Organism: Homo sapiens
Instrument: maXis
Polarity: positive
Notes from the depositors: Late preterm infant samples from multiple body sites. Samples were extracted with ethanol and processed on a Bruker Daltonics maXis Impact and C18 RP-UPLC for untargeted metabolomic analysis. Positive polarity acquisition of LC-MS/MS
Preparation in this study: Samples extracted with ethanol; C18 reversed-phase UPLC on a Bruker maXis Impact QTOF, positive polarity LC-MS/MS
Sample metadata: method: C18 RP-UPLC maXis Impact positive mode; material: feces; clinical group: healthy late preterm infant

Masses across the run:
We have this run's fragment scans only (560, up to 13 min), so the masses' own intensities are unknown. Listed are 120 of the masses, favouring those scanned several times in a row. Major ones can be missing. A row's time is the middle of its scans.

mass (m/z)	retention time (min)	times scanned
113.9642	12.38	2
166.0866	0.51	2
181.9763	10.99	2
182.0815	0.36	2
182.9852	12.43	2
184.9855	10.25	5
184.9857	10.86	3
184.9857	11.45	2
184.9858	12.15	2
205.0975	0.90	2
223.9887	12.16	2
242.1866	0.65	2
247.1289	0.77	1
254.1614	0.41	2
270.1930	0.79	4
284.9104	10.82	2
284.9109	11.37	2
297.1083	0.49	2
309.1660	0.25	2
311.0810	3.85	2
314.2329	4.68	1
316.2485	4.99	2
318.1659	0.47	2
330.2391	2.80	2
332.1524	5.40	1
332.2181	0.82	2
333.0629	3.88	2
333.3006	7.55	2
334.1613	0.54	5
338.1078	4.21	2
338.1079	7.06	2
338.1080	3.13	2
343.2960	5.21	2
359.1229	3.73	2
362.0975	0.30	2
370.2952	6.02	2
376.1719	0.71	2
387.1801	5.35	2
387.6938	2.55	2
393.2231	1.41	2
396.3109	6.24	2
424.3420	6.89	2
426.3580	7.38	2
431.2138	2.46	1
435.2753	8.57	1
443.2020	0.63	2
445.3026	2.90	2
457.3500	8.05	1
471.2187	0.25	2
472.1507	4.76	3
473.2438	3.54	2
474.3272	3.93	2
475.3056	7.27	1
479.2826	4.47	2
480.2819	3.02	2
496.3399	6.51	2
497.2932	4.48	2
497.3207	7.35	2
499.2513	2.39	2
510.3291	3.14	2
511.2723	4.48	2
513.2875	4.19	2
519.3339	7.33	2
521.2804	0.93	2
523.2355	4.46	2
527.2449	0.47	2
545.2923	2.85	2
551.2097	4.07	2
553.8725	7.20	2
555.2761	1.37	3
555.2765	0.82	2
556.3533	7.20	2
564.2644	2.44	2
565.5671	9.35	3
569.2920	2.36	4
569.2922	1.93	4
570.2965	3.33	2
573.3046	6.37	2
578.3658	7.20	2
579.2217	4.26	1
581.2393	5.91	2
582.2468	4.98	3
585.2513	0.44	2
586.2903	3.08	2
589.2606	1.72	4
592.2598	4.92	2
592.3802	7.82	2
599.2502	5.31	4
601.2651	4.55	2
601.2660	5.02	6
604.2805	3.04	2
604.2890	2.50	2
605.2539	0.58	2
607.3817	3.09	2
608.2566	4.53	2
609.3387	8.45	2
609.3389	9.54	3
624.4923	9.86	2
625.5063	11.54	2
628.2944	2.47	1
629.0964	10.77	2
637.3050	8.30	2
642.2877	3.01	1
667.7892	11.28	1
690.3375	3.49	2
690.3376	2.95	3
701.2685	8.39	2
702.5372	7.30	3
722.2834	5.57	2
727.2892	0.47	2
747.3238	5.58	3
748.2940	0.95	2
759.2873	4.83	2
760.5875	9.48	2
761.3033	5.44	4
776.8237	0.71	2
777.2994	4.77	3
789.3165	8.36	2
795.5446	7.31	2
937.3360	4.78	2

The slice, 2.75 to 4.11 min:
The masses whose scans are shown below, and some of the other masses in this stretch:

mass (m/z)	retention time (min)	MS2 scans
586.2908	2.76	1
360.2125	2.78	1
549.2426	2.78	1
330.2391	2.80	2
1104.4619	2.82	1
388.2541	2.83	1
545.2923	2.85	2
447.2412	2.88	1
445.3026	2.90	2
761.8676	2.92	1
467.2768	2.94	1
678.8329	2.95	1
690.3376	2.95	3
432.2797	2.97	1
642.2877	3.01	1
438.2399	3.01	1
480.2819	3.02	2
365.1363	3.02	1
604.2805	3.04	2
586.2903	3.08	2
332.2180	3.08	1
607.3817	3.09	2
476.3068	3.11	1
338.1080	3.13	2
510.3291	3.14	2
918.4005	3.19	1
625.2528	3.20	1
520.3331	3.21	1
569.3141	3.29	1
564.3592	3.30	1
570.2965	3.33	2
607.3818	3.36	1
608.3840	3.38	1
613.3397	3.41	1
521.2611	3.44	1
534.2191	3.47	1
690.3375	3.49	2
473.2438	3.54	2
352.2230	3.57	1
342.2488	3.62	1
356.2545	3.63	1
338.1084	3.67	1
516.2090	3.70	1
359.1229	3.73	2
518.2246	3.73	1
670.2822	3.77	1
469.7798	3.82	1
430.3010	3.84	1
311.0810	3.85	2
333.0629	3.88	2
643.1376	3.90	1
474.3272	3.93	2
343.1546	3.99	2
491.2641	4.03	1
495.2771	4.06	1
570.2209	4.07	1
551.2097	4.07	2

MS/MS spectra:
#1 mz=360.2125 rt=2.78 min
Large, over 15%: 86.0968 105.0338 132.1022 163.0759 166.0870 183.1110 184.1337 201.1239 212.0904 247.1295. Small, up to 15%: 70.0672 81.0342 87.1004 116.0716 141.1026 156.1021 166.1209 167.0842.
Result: Ion C16H30N3O6+, likely [M+H]+ of C16H29N3O6; structure open. (p = 0.99).
Structure candidates for C16H29N3O6 [M+H]+, most likely first:
  Leu-Asp-Leu, CC(C)CC(N)C(=O)NC(CC(=O)O)C(=O)NC(CC(C)C)C(=O)O 0.09
  Leu-Asp-Ile, CCC(C)C(NC(=O)C(CC(=O)O)NC(=O)C(N)CC(C)C)C(=O)O 0.06
  not listed 0.85
Peaks:
  70.0672: C4H8N+
  81.0342: C5H5O+
  86.0968: C5H12N+
  105.0338: C7H5O+
  116.0716: C5H10NO2+
  132.1022: C6H14NO2+
  141.1026: C7H13N2O+
  156.1021: C8H14NO2+
  163.0759: C10H11O2+
  166.0870: C9H12NO2+ loss of C7H18N2O4
  166.1209: C5H16N3O3+ loss of C11H14O3
  167.0842: C13H11+
  184.1337: C10H18NO2+ loss of C6H12N2O4
  201.1239: C9H17N2O3+ loss of C7H13NO3
  247.1295: C10H19N2O5+ loss of C6H11NO

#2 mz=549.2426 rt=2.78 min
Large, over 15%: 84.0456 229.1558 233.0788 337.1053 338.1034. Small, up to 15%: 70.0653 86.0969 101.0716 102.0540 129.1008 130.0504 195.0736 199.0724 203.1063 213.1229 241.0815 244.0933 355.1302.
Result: Low-mass fragments fit 102.0540 C4H8NO2+, 101.0716 C4H9N2O+, 86.0969 C5H12N+, 84.0456 C4H6NO+, 70.0653 C4H8N+.

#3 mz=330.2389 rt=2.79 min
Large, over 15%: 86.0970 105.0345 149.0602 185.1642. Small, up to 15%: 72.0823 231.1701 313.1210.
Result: Tentative formulas, best first: C16H32N3O4+ 0.49. Low-mass fragments fit 86.0970 C5H12N+, 72.0823 C4H10N+.

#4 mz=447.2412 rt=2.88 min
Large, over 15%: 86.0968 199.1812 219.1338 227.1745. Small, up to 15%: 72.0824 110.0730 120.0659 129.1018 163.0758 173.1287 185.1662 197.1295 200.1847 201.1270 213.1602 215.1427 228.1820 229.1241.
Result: Best ion formula, uncertain: C19H35N4O8+. This scan alone may not settle the call. (p = 0.64).
Peaks:
  72.0824: C4H10N+
  86.0968: C5H12N+
  120.0659: C4H10NO3+
  129.1018: C6H13N2O+
  163.0758: C10H11O2+
  173.1287: C8H17N2O2+
  185.1662: C10H21N2O+
  197.1295: C10H17N2O2+
  199.1812: C11H23N2O+
  201.1270: C14H17O+
  213.1602: C11H21N2O2+
  215.1427: C15H19O+
  219.1338: C9H19N2O4+
  227.1745: C12H23N2O2+
  229.1241: C15H17O2+

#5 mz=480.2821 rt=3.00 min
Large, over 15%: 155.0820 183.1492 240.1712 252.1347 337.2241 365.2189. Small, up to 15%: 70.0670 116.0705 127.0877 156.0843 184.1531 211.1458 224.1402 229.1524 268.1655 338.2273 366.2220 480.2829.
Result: Tentatively CCC(C)C(NC(=O)C1CCCN1C(=O)CNC(=O)C1CCCN1)C(=O)N1CCCC1C(=O)O or a related isomer (C23H37N5O6, [M+H]+). (p = 0.56). Likely class: Polypeptides.
Peaks:
  70.0670: C4H8N+
  116.0705: C5H10NO2+
  127.0877: C6H11N2O+
  155.0820: C7H11N2O2+
  183.1492: C10H19N2O+
  211.1458: C11H19N2O2+
  224.1402: C11H18N3O2+
  240.1712: C12H22N3O2+
  252.1347: C12H18N3O3+
  337.2241: C17H29N4O3+ loss of C6H9NO3
  365.2189: C18H29N4O4+ loss of C5H9NO2
  480.2829: C23H38N5O6+ (precursor)

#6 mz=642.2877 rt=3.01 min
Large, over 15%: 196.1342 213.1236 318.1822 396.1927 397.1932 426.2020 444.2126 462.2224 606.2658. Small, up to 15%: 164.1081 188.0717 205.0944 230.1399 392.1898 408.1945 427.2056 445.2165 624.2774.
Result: Best ion formula, uncertain: C29H44N3O13+. (p = 0.53).
Peaks:
  164.1081: C10H14NO+
  188.0717: C11H10NO2+
  196.1342: C11H18NO2+
  213.1236: C10H17N2O3+
  230.1399: C11H20NO4+
  318.1822: C17H24N3O3+
  408.1945: C16H30N3O9+
  462.2224: C23H32N3O7+ loss of C6H12O6
  606.2658: C29H40N3O11+ loss of 2 H2O
  624.2774: C29H42N3O12+ loss of H2O

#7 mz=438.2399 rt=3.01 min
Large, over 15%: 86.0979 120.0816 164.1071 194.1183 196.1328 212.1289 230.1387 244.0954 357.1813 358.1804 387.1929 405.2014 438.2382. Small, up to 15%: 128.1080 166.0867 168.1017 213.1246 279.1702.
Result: Best ion formula, uncertain: C25H32N3O4+. (p = 0.53).
Peaks:
  86.0979: C5H12N+
  120.0816: C8H10N+
  128.1080: C7H14NO+
  164.1071: C10H14NO+
  166.0867: C9H12NO2+
  168.1017: C9H14NO2+
  194.1183: C11H16NO2+
  196.1328: C11H18NO2+
  212.1289: C11H18NO3+
  213.1246: C10H17N2O3+
  230.1387: C11H20NO4+
  244.0954: C14H14NO3+ loss of C11H18N2O
  279.1702: C15H23N2O3+ loss of C10H9NO
  357.1813: C20H25N2O4+ loss of C5H7N
  438.2382: C25H32N3O4+ (precursor)

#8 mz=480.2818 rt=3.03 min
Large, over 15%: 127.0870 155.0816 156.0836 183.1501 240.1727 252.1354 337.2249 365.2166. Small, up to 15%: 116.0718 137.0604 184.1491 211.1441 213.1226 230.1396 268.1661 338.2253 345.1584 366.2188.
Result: Tentatively CCC(C)C(NC(=O)C1CCCN1C(=O)CNC(=O)C1CCCN1)C(=O)N1CCCC1C(=O)O or a related isomer (C23H37N5O6, [M+H]+). (p = 0.54). Likely class: Polypeptides.
Peaks:
  116.0718: C5H10NO2+
  127.0870: C6H11N2O+
  137.0604: C8H9O2+
  155.0816: C7H11N2O2+
  183.1501: C10H19N2O+
  211.1441: C11H19N2O2+
  252.1354: C12H18N3O3+
  268.1661: C13H22N3O3+
  365.2166: C18H29N4O4+ loss of C5H9NO2

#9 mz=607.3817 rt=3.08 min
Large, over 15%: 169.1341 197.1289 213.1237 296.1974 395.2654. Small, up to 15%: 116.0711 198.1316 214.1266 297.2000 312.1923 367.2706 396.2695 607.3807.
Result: Tentatively CC(C)C(NC(=O)C1CCCN1)C(=O)NC(C(=O)NC(C(=O)N1CCCC1C(=O)N1CCCC1C(=O)O)C(C)C)C(C)C or a related isomer (C30H50N6O7, [M+H]+). (p = 0.65). Likely class: Polypeptides.
Peaks:
  116.0711: C5H10NO2+
  169.1341: C9H17N2O+
  197.1289: C10H17N2O2+
  213.1237: C10H17N2O3+
  296.1974: C15H26N3O3+
  607.3807: C30H51N6O7+ (precursor)

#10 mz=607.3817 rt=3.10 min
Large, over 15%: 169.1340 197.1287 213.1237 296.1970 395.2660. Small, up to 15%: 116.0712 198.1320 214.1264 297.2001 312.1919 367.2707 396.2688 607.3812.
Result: Tentatively CC(C)C(NC(=O)C1CCCN1)C(=O)NC(C(=O)NC(C(=O)N1CCCC1C(=O)N1CCCC1C(=O)O)C(C)C)C(C)C or a related isomer (C30H50N6O7, [M+H]+). (p = 0.65). Likely class: Polypeptides.
Peaks:
  116.0712: C5H10NO2+
  169.1340: C9H17N2O+
  197.1287: C10H17N2O2+
  213.1237: C10H17N2O3+
  607.3812: C30H51N6O7+ (precursor)

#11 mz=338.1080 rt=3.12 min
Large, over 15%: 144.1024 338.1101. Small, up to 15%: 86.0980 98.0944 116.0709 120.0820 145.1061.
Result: Tentative formulas, best first: C16H20NO5S+ 0.22. Low-mass fragments fit 116.0709 C5H10NO2+, 86.0980 C5H12N+.

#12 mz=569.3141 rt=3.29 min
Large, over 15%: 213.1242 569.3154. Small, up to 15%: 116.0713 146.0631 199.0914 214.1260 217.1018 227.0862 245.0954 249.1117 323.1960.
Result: [M+Na]+ of C24H50O13, probably dodecaethylene glycol, OCCOCCOCCOCCOCCOCCOCCOCCOCCOCCOCCOCCO. Another ion of the same compound would help confirm this. (p = 0.76)

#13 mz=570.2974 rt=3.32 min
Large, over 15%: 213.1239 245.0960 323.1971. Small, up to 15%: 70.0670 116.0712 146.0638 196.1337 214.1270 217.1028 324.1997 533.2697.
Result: Ion C26H44N5O7S+, likely [M+H]+ of C26H43N5O7S; structure open. This scan alone may not settle the call. (p = 0.75).
Peaks:
  70.0670: C4H8N+
  116.0712: C5H10NO2+
  146.0638: C6H12NOS+
  196.1337: C11H18NO2+
  213.1239: C10H17N2O3+

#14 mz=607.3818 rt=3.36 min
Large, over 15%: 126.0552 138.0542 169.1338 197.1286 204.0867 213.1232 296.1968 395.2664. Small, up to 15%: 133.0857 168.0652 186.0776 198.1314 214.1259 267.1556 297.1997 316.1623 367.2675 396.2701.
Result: Tentatively CC(C)C(NC(=O)C1CCCN1)C(=O)NC(C(=O)NC(C(=O)N1CCCC1C(=O)N1CCCC1C(=O)O)C(C)C)C(C)C or a related isomer (C30H50N6O7, [M+H]+). (p = 0.61).
Peaks:
  126.0552: C6H8NO2+
  138.0542: C7H8NO2+
  168.0652: C8H10NO3+
  169.1338: C9H17N2O+
  197.1286: C10H17N2O2+
  213.1232: C10H17N2O3+
  316.1623: C12H22N5O5+

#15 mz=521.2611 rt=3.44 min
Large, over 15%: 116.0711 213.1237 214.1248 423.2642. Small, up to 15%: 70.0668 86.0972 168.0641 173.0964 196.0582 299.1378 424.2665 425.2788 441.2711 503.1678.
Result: Low-mass fragments fit 116.0711 C5H10NO2+, 86.0972 C5H12N+, 70.0668 C4H8N+.

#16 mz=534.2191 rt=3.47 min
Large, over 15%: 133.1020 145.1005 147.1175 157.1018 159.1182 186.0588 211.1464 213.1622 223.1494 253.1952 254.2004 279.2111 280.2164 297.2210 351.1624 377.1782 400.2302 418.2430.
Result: No confident match or formula.

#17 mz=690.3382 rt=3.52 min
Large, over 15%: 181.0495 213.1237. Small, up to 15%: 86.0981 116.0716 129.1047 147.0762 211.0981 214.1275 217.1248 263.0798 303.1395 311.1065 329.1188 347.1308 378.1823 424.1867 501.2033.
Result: Low-mass fragments fit 116.0716 C5H10NO2+, 86.0981 C5H12N+.

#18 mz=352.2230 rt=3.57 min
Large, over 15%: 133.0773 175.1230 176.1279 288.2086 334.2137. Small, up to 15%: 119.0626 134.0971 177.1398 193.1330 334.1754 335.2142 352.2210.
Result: Ion C18H30N3O4+, likely [M+H]+ of C18H29N3O4; structure open. (p = 0.81). Likely class: Carboxylic acids and derivatives. This scan alone may not settle the call.
Peaks:
  119.0626: C7H7N2+
  133.0773: C8H9N2+
  134.0971: C9H12N+
  175.1230: C11H15N2+ loss of C7H15NO4
  177.1398: C11H17N2+ loss of C7H13NO4
  193.1330: C11H17N2O+ loss of C7H13NO3
  288.2086: C17H26N3O+ loss of CH2O2 + H2O
  334.2137: C18H28N3O3+ loss of H2O
  352.2210: C18H30N3O4+ (precursor)

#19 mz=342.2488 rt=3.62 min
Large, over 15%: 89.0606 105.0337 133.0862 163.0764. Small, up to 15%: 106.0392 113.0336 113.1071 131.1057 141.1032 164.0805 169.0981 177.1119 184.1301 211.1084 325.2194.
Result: Tentative formulas, best first: C14H33N5NaO3+ 0.08. Low-mass fragments fit 113.1071 C6H13N2+, 113.0336 C4H5N2O2+, 89.0606 C4H9O2+.

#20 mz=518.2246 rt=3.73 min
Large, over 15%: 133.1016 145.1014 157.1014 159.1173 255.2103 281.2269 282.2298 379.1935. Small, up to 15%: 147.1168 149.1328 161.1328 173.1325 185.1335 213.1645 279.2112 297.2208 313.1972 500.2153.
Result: Best ion formula, uncertain: C24H40NO7S2+. (p = 0.50).
Peaks:
  133.1016: C10H13+
  145.1014: C11H13+
  147.1168: C11H15+
  149.1328: C11H17+
  157.1014: C12H13+
  159.1173: C12H15+
  161.1328: C12H17+
  173.1325: C13H17+
  185.1335: C14H17+
  213.1645: C16H21+
  255.2103: C19H27+
  279.2112: C21H27+
  281.2269: C21H29+
  297.2208: C21H29O+
  313.1972: C21H29S+
  379.1935: C21H31O4S+ loss of C3H9NO3S
  500.2153: C24H38NO6S2+ loss of H2O

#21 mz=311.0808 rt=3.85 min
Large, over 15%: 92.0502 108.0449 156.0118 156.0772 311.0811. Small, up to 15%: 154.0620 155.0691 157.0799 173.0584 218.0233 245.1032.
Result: [M+H]+ of C12H14N4O4S, probably Sulfadimethoxine, COc1cc(NS(=O)(=O)c2ccc(N)cc2)nc(OC)n1. (p = 0.79).
Structure candidates for C12H14N4O4S [M+H]+, most likely first:
  Sulfadimethoxine, COc1cc(NS(=O)(=O)c2ccc(N)cc2)nc(OC)n1 0.79
  sulphamoprine, COc1cc(OC)nc(NS(=O)(=O)c2ccc(N)cc2)n1 0.09
  Sulfadoxine, COc1ncnc(NS(=O)(=O)c2ccc(N)cc2)c1OC 0.05
  not listed 0.07
Peaks:
  92.0502: C6H6N+ from *c1ccc(N)cc1
  108.0449: C6H6NO+
  154.0620: C6H8N3O2+ from *Nc1cc(OC)nc(OC)n1
  156.0118: C6H6NO2S+ from *S(=O)(=O)c1ccc(N)cc1
  156.0772: C6H10N3O2+ from *Nc1cc(OC)nc(OC)n1
  218.0233: C6H8N3O4S+ from *S(=O)(=O)Nc1cc(OC)nc(OC)n1
  245.1032: C12H13N4O2+ loss of H2O2S
  311.0811: C12H15N4O4S+ (precursor)

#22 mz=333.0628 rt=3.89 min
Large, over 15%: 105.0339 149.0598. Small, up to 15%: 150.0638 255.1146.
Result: Comes out with scan 21, and together they fit one molecule, C12H14N4O4S, as [M+H]+ there and [M+Na]+ here. [M+Na]+ of C12H14N4O4S, probably Sulfadimethoxine, COc1cc(NS(=O)(=O)c2ccc(N)cc2)nc(OC)n1. (p = 0.74). Likely class: Benzene and substituted derivatives. Another ion of the same compound would help confirm this.
Peaks:
  105.0339: C7H5O+
  149.0598: C9H9O2+ loss of C3H5N4NaO2S

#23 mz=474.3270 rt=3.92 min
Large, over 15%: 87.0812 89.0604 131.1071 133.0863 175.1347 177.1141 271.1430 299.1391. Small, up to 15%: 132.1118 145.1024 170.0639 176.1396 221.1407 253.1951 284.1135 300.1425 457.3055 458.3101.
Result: Ion C21H48NO10+, likely [M+NH4]+ of C21H44O10; structure open. (p = 0.95). Likely class: Organooxygen compounds.
Peaks:
  87.0812: C5H11O+
  89.0604: C4H9O2+
  131.1071: C7H15O2+
  133.0863: C6H13O3+
  145.1024: C11H13+
  175.1347: C9H19O3+
  177.1141: C8H17O4+
  221.1407: C10H21O5+
  253.1951: C19H25+
  457.3055: C21H45O10+ loss of NH3

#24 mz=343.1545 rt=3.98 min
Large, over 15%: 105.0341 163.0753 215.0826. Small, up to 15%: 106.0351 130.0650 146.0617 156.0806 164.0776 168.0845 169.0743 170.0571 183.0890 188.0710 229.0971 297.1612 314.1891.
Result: Tentatively Di(propylene glycol) dibenzoate, CC(COCC(C)OC(=O)c1ccccc1)OC(=O)c1ccccc1 or a related isomer (C20H22O5, [M+H]+). (p = 0.51).
Structure candidates for C20H22O5 [M+H]+, most likely first:
  Di(propylene glycol) dibenzoate, CC(COCC(C)OC(=O)c1ccccc1)OC(=O)c1ccccc1 0.31
  2-(2-benzoyloxypropoxy)propyl benzoate, CC(COC(=O)c1ccccc1)OCC(C)OC(=O)c1ccccc1 0.18
  3-(3-benzoyloxypropoxy)propyl benzoate, O=C(OCCCOCCCOC(=O)c1ccccc1)c1ccccc1 0.10
  3-(2-benzoyloxypropoxy)propyl benzoate, CC(COCCCOC(=O)c1ccccc1)OC(=O)c1ccccc1 0.03
  not listed 0.38
Peaks:
  105.0341: C7H5O+
  163.0753: C10H11O2+ loss of C10H12O3

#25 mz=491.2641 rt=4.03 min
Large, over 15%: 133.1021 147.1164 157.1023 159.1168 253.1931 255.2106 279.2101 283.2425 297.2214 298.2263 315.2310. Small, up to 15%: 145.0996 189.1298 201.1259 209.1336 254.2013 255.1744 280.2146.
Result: Best ion formula, uncertain: C27H39O8+. (p = 0.87). Likely class: Steroids and steroid derivatives.
Peaks:
  133.1021: C10H13+
  147.1164: C11H15+
  157.1023: C12H13+
  159.1168: C12H15+
  189.1298: C13H17O+
  201.1259: C14H17O+
  209.1336: C16H17+
  253.1931: C19H25+
  255.1744: C18H23O+
  255.2106: C19H27+
  279.2101: C21H27+
  283.2425: C21H31+
  297.2214: C21H29O+ loss of C6H10O7
  315.2310: C21H31O2+ loss of C6H8O6

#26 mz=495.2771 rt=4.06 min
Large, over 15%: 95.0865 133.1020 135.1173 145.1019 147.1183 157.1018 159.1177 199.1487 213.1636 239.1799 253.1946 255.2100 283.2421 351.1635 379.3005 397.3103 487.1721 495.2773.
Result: Best ion formula, uncertain: C27H43O6S+. (p = 0.69).
Peaks:
  95.0865: C7H11+
  133.1020: C10H13+
  135.1173: C10H15+
  145.1019: C11H13+
  147.1183: C11H15+
  157.1018: C12H13+
  159.1177: C12H15+
  199.1487: C15H19+
  213.1636: C16H21+
  239.1799: C18H23+
  253.1946: C19H25+
  255.2100: C19H27+
  283.2421: C21H31+
  351.1635: C19H27O4S+ loss of C8H16O2
  379.3005: C24H43OS+ loss of C3O5
  397.3103: C27H41O2+ loss of H2O4S
  495.2773: C27H43O6S+ (precursor)

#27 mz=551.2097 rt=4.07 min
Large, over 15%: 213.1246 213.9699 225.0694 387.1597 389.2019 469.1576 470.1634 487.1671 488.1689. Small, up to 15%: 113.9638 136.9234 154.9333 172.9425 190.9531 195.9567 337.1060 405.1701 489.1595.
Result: Tentative formulas, best first: C27H36KN4O4S+ 0.66. The first would be C27H36N4O4S as [M+K]+. If C27H36KN4O4S+: assigned ions: 489.1595 C26H30KN2O3S+, 469.1576 C23H30KN2O4S+, 213.9699 C4H5KN3O3S+, 195.9567 C4H3KN3O2S+, 190.9531 C2H4KN2O4S+, 172.9425 C2H2KN2O3S+, 154.9333 C2KN2O2S+, 113.9638 C3NO2S+.

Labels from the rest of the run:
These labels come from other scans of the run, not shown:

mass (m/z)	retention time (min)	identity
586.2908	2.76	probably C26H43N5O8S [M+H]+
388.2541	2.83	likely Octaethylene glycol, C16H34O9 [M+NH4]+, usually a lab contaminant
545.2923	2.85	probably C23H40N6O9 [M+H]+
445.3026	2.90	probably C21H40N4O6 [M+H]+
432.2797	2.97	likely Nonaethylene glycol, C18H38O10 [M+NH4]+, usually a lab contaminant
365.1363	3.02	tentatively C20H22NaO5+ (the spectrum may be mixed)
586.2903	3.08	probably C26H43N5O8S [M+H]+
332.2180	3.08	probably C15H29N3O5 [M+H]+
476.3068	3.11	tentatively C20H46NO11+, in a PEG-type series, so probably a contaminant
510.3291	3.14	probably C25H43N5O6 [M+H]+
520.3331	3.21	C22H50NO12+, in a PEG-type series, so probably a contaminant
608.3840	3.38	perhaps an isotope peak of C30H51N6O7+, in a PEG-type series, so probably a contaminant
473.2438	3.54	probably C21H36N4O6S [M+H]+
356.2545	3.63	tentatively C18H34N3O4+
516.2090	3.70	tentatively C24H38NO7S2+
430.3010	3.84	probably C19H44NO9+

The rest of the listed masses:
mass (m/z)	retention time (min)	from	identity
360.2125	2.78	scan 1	probably C16H29N3O6 [M+H]+
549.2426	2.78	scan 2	not assigned
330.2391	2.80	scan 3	not assigned
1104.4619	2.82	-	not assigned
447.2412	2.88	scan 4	tentatively C19H35N4O8+
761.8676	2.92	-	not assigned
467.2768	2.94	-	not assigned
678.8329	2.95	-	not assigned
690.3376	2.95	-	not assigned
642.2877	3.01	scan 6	tentatively C29H44N3O13+
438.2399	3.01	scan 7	tentatively C25H32N3O4+
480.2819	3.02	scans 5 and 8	tentatively CCC(C)C(NC(=O)C1CCCN1C(=O)CNC(=O)C1CCCN1)C(=O)N1CCCC1C(=O)O or an isomer, C23H37N5O6 [M+H]+
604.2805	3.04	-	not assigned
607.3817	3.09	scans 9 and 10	tentatively CC(C)C(NC(=O)C1CCCN1)C(=O)NC(C(=O)NC(C(=O)N1CCCC1C(=O)N1CCCC1C(=O)O)C(C)C)C(C)C or an isomer, C30H50N6O7 [M+H]+
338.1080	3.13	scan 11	not assigned
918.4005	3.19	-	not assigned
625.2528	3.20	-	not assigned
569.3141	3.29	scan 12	likely dodecaethylene glycol, C24H50O13 [M+Na]+, usually a lab contaminant
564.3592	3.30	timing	probably [M+NH4]+ of the molecule that gives 569.3141 (likely dodecaethylene glycol), usually a lab contaminant
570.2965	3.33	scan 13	probably C26H43N5O7S [M+H]+
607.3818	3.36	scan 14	tentatively CC(C)C(NC(=O)C1CCCN1)C(=O)NC(C(=O)NC(C(=O)N1CCCC1C(=O)N1CCCC1C(=O)O)C(C)C)C(C)C or an isomer, C30H50N6O7 [M+H]+
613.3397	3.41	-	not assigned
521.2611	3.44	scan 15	not assigned
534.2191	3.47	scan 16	not assigned
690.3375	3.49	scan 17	not assigned
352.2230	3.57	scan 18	probably C18H29N3O4 [M+H]+
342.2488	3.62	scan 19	not assigned
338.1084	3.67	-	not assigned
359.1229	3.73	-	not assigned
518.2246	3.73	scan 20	tentatively C24H40NO7S2+
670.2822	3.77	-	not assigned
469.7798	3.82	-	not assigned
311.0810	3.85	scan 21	likely Sulfadimethoxine, C12H14N4O4S [M+H]+, often an added standard
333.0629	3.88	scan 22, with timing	probably [M+Na]+ of the molecule that gives 311.0810 (likely Sulfadimethoxine), often an added standard
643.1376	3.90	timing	probably [2M+Na]+ of the molecule that gives 311.0810 (likely Sulfadimethoxine), often an added standard
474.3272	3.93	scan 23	probably C21H44O10 [M+NH4]+
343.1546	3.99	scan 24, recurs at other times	tentatively Di(propylene glycol) dibenzoate or an isomer, C20H22O5 [M+H]+, usually a lab contaminant (perhaps background, or a peak's tail)
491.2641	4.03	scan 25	tentatively C27H39O8+
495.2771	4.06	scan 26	tentatively C27H43O6S+
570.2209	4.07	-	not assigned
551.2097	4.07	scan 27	not assigned

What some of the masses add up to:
- At 3.29 min, 2 masses probably come from one molecule, likely dodecaethylene glycol (C24H50O13), usually a lab contaminant: 569.3141 [M+Na]+ and 564.3592 [M+NH4]+.
- At 3.85 min, 3 masses probably come from one molecule, likely Sulfadimethoxine (C12H14N4O4S), often an added standard: 311.0810 [M+H]+, 333.0629 [M+Na]+ and 643.1376 [2M+Na]+.